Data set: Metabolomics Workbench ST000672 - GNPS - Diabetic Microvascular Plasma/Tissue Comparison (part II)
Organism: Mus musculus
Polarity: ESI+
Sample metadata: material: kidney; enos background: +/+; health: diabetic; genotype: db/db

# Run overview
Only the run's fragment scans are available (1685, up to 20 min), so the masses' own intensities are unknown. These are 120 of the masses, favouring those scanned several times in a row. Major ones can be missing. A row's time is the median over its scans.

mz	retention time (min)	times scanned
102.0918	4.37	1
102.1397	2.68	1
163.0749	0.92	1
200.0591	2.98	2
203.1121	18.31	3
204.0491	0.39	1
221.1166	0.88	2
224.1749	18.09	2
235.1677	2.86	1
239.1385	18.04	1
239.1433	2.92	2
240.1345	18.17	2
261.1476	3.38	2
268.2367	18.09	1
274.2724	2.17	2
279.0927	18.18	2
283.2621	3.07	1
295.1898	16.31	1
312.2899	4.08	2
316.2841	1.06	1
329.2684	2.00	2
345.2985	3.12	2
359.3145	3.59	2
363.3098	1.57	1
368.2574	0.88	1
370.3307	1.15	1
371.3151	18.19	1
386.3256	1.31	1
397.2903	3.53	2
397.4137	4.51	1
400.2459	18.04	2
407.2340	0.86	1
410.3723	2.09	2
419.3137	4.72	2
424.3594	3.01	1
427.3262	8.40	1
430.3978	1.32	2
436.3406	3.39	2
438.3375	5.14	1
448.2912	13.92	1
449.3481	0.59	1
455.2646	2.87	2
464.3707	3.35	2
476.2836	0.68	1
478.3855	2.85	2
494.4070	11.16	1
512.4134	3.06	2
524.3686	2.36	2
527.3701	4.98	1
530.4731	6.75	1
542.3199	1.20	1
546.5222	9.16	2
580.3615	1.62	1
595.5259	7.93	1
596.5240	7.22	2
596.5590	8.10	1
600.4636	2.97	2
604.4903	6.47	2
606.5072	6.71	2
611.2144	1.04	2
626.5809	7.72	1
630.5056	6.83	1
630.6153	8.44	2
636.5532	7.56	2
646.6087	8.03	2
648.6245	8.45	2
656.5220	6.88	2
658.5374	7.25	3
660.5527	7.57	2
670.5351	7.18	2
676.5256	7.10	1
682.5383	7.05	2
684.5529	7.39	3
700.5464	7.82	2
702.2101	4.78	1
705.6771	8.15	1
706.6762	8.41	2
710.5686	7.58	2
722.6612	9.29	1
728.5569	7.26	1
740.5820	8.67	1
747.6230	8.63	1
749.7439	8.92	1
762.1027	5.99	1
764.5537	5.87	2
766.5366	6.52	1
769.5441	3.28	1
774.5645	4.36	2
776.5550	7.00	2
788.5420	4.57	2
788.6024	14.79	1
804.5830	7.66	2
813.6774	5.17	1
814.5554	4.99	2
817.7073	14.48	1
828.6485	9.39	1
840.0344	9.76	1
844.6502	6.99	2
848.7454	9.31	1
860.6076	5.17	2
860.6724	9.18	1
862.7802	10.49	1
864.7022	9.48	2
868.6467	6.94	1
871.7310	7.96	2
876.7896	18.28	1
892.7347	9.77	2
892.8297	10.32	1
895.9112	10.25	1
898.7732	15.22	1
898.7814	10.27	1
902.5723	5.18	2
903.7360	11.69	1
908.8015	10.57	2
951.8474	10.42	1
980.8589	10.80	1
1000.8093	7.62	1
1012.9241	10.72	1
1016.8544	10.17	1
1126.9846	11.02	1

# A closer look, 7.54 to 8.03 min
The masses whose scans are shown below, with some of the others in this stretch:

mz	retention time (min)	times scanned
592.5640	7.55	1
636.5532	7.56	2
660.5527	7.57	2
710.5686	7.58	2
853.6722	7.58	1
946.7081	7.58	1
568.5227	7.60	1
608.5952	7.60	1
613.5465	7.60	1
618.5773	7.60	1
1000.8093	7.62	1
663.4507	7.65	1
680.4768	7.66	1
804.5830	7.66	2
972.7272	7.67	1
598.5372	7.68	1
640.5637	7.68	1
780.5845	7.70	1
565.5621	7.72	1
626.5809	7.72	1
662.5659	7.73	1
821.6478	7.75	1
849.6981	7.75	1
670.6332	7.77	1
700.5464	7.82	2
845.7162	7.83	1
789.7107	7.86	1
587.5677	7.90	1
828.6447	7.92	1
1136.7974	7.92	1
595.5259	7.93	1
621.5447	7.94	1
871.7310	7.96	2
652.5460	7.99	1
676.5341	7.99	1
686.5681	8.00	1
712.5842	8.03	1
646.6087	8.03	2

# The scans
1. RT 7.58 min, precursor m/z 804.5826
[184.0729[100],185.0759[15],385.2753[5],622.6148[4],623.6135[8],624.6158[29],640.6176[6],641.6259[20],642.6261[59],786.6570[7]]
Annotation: Best ion formula, uncertain: C47H83NO7P+. A better scan would help confirm this.
Peak formulas, by exact mass:
- 641.6259: C44H81O2+ (loss of C3H2NO5P)
- 623.6135: C44H79O+ (loss of C3H4NO6P)
- 385.2753: C25H37O3+
- 184.0729: C5H15NO4P+

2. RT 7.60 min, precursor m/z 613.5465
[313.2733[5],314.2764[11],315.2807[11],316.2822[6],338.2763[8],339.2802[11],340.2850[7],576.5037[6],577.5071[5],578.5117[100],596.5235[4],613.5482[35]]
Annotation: Best ion formula, uncertain: C36H73N2O5+.
Peak formulas, by exact mass:
- 613.5482: C36H73N2O5+ precursor
- 578.5117: C36H68NO4+ (loss of H2O + NH3)
- 340.2850: C20H38NO3+
- 315.2807: C21H35N2+
- 313.2733: C19H37O3+

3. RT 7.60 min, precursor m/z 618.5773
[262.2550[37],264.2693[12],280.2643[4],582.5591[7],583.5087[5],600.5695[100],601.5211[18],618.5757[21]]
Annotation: Tentatively the lipid Cer 38:0;O2 (C38H77NO3, [M+Na]+). This ion alone may not settle the call.
Peak formulas, by exact mass:
- 618.5757: C38H77NNaO3+ precursor
- 600.5695: C38H75NNaO2+ (loss of H2O)
- 264.2693: C18H34N+

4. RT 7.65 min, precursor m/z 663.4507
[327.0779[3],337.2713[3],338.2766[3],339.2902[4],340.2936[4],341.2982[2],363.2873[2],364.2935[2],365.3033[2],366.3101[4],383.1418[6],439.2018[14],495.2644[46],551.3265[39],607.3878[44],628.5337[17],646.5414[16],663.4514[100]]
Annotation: Likely Tris(2,4-di-tert-butylphenyl)phosphate, CC(C)(C)c1ccc(OP(=O)(Oc2ccc(C(C)(C)C)cc2C(C)(C)C)Oc2ccc(C(C)(C)C)cc2C(C)(C)C)c(C(C)(C)C)c1 (C42H63O4P, [M+H]+). Class: Organic phosphoric acids and derivatives.
Possible structures for C42H63O4P [M+H]+ (probability):
- Tris(2,4-di-tert-butylphenyl)phosphate, CC(C)(C)c1ccc(OP(=O)(Oc2ccc(C(C)(C)C)cc2C(C)(C)C)Oc2ccc(C(C)(C)C)cc2C(C)(C)C)c(C(C)(C)C)c1 76%
- tris(3,5-ditert-butylphenyl) phosphate, CC(C)(C)c1cc(OP(=O)(Oc2cc(C(C)(C)C)cc(C(C)(C)C)c2)Oc2cc(C(C)(C)C)cc(C(C)(C)C)c2)cc(C(C)(C)C)c1 4%
- something else 20%
Peak formulas, by exact mass:
- 663.4514: C42H64O4P+ precursor
- 607.3878: C38H56O4P+ (loss of C4H8)
- 551.3265: C34H48O4P+ (loss of C8H16)
- 495.2644: C30H40O4P+ (loss of C12H24)
- 439.2018: C26H32O4P+
- 383.1418: C22H24O4P+
- 327.0779: C18H16O4P+

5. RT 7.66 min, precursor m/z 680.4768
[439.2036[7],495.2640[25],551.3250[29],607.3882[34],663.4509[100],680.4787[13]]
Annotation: Appears at about the same time as scan 4, and the two masses fit one molecule, C42H63O4P, as [M+H]+ there and [M+NH4]+ here. [M+NH4]+ of C42H63O4P; probably Tris(2,4-di-tert-butylphenyl)phosphate, CC(C)(C)c1ccc(OP(=O)(Oc2ccc(C(C)(C)C)cc2C(C)(C)C)Oc2ccc(C(C)(C)C)cc2C(C)(C)C)c(C(C)(C)C)c1 or a near isomer. Class: Organic phosphoric acids and derivatives.
Possible structures for C42H63O4P [M+NH4]+ (probability):
- Tris(2,4-di-tert-butylphenyl)phosphate, CC(C)(C)c1ccc(OP(=O)(Oc2ccc(C(C)(C)C)cc2C(C)(C)C)Oc2ccc(C(C)(C)C)cc2C(C)(C)C)c(C(C)(C)C)c1 36%
- tris(3,5-ditert-butylphenyl) phosphate, CC(C)(C)c1cc(OP(=O)(Oc2cc(C(C)(C)C)cc(C(C)(C)C)c2)Oc2cc(C(C)(C)C)cc(C(C)(C)C)c2)cc(C(C)(C)C)c1 4%
- something else 60%
Peak formulas, by exact mass:
- 680.4787: C42H67NO4P+ precursor
- 663.4509: C42H64O4P+ (loss of NH3)
- 607.3882: C38H56O4P+ (loss of C4H11N)
- 495.2640: C30H40O4P+ (loss of C12H27N)
- 439.2036: C26H32O4P+

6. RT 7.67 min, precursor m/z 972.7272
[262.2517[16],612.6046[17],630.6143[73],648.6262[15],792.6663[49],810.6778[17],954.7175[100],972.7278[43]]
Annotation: Composition C54H102NO13+; not identified further.

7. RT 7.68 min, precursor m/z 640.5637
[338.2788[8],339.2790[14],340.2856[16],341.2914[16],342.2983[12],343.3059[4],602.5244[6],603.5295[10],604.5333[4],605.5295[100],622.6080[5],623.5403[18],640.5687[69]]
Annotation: Appears at about the same time as scan 3, and the two masses fit one molecule, C38H77NO3, as [M+Na]+ there and [M+2Na-H]+ here. Without that clue: Precursor loses NH3 to 623.5403, H2O + NH3 to 605.5295.

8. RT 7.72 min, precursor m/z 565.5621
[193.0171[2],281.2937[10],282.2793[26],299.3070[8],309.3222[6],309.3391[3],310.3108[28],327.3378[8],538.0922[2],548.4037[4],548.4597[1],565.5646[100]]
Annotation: [M+H]+ of C36H72N2O2; probably N-[2-(hexadecanoylamino)ethyl]octadecanamide, CCCCCCCCCCCCCCCCCC(=O)NCCNC(=O)CCCCCCCCCCCCCCC or a near isomer.
Peak formulas, by exact mass:
- 565.5646: C36H73N2O2+ precursor
- 327.3378: C20H43N2O+
- 310.3108: C20H40NO+
- 299.3070: C18H39N2O+
- 282.2793: C18H36NO+
- 281.2937: C18H37N2+

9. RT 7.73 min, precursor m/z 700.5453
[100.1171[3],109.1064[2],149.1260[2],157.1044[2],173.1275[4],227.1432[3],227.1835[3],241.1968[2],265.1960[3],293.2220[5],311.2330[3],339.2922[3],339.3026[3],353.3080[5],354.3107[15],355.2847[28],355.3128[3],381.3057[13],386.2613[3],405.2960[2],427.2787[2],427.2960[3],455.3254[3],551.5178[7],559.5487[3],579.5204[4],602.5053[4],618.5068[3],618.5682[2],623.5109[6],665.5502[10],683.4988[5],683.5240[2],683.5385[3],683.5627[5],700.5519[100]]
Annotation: Best ion formula, uncertain: C43H74NO6+. A better scan would help confirm this.
Peak formulas, by exact mass:
- 700.5519: C43H74NO6+ precursor
- 683.5240: C43H71O6+ (loss of NH3)
- 623.5109: C37H69NO6+•
- 618.5068: C38H68NO5+ (loss of C5H6O)
- 602.5053: C42H66O2+•
- 551.5178: C39H67O+ (loss of C4H7NO5)
- 455.3254: C25H45NO6+•
- 355.2847: C21H39O4+
- 353.3080: C25H39N+•
- 339.3026: C25H39+
- 339.2922: C24H37N+•
- 265.1960: C20H25+
- 227.1432: C16H19O+

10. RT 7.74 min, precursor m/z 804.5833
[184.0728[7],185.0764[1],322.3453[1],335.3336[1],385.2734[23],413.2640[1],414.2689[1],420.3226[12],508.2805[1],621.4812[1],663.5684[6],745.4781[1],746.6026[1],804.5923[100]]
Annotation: Composition C47H83NO7P+; not identified further. Class: Glycerophospholipids.
Peak formulas, by exact mass:
- 804.5923: C47H83NO7P+ precursor
- 508.2805: C27H43NO6P+
- 420.3226: C22H47NO4P+
- 413.2640: C19H42O7P+
- 184.0728: C5H15NO4P+

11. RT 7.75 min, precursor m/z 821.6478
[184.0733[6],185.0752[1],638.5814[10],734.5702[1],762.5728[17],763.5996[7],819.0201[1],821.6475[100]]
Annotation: Likely the lipid SM 41:2;O2 (C46H91N2O6P, [M+Na]+).
Peak formulas, by exact mass:
- 821.6475: C46H91N2NaO6P+ precursor
- 763.5996: C44H85NaO6P+ (loss of C2H6N2)
- 762.5728: C43H82NNaO6P+ (loss of C3H9N)

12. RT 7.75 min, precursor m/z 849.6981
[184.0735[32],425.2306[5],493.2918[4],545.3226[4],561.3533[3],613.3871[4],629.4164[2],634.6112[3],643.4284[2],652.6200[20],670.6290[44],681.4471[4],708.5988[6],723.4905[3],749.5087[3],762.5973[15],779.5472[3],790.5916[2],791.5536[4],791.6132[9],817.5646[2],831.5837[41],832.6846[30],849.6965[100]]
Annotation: Likely the lipid PC 39:0 (C47H94NO8P, [M+NH4]+). A better scan would help confirm this.
Peak formulas, by exact mass:
- 849.6965: C47H98N2O8P+ precursor
- 762.5973: C42H85NO8P+ (loss of C5H13N)
- 652.6200: C41H82NO4+ (loss of C6H16NO4P)
- 634.6112: C41H80NO3+
- 184.0735: C5H15NO4P+

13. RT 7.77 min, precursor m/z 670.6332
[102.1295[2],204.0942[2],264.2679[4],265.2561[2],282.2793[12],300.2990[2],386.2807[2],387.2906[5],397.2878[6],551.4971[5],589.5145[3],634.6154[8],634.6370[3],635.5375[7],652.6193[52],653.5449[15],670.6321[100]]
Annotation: Best ion formula, uncertain: C41H84NO5+.

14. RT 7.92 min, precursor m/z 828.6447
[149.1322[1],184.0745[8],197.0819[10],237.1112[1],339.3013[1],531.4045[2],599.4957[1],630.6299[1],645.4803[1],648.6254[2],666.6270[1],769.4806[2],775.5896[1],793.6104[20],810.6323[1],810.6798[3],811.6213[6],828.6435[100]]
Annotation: Precursor loses NH3 to 811.6213, H2O + NH3 to 793.6104.

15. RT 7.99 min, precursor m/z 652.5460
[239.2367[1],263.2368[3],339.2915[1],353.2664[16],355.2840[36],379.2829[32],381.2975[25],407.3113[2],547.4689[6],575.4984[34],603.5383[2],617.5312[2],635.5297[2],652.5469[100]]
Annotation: Best ion formula, uncertain: C39H74NO6+.
Peak formulas, by exact mass:
- 652.5469: C39H74NO6+ precursor
- 547.4689: C35H63O4+ (loss of C4H11NO2)
- 381.2975: C23H41O4+
- 379.2829: C23H39O4+
- 355.2840: C21H39O4+
- 263.2368: C18H31O+

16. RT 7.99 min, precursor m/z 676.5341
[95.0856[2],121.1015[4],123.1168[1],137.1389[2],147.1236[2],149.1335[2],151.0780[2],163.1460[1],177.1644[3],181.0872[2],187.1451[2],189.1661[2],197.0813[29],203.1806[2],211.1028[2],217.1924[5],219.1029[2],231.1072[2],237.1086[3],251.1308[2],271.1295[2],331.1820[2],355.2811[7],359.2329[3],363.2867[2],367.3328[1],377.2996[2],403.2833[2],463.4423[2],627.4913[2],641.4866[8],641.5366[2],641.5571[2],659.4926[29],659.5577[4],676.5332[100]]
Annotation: Low-mass fragments fit 147.1236 C5H15N4O+, 121.1015 C9H13+, 95.0856 C7H11+.

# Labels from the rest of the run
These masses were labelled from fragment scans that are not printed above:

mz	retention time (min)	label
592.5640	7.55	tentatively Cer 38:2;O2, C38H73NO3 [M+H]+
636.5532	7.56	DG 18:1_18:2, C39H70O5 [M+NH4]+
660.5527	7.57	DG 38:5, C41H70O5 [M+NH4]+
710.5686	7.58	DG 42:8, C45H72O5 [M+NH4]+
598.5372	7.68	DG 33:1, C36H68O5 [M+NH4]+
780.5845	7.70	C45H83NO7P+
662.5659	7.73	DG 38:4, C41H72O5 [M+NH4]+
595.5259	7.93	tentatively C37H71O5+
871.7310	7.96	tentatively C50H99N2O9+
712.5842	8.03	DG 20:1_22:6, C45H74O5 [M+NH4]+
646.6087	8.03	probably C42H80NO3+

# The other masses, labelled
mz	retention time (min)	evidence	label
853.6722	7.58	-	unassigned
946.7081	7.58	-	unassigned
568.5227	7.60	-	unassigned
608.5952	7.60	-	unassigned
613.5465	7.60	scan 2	tentatively C36H73N2O5+
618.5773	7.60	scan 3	tentatively Cer 38:0;O2, C38H77NO3 [M+Na]+
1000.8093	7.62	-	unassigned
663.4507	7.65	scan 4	likely Tris(2,4-di-tert-butylphenyl)phosphate, C42H63O4P [M+H]+, usually a lab contaminant
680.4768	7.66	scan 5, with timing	probably [M+NH4]+ of the molecule that gives 663.4507 (likely Tris(2,4-di-tert-butylphenyl)phosphate), usually a lab contaminant
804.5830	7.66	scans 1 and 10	tentatively C47H83NO7P+
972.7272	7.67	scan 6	probably C54H102NO13+
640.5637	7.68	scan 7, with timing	probably [M+2Na-H]+ of the molecule that gives 618.5773 (tentatively Cer 38:0;O2)
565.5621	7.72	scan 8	likely N-[2-(hexadecanoylamino)ethyl]octadecanamide or an isomer, C36H72N2O2 [M+H]+, usually a lab contaminant
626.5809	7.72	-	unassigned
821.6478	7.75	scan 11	likely SM 41:2;O2, C46H91N2O6P [M+Na]+
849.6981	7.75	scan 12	likely PC 39:0, C47H94NO8P [M+NH4]+
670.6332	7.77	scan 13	tentatively C41H84NO5+
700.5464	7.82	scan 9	tentatively C43H74NO6+
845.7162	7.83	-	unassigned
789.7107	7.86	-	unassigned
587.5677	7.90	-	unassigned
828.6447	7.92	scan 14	unassigned
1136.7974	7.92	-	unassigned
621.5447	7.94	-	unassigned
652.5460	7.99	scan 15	tentatively C39H74NO6+
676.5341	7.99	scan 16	unassigned
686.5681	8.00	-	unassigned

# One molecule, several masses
- At 7.60 min, 2 masses probably come from one molecule, tentatively Cer 38:0;O2 (C38H77NO3): 618.5773 [M+Na]+ and 640.5637 [M+2Na-H]+.
- At 7.65 min, 2 masses probably come from one molecule, likely Tris(2,4-di-tert-butylphenyl)phosphate (C42H63O4P), usually a lab contaminant: 663.4507 [M+H]+ and 680.4768 [M+NH4]+.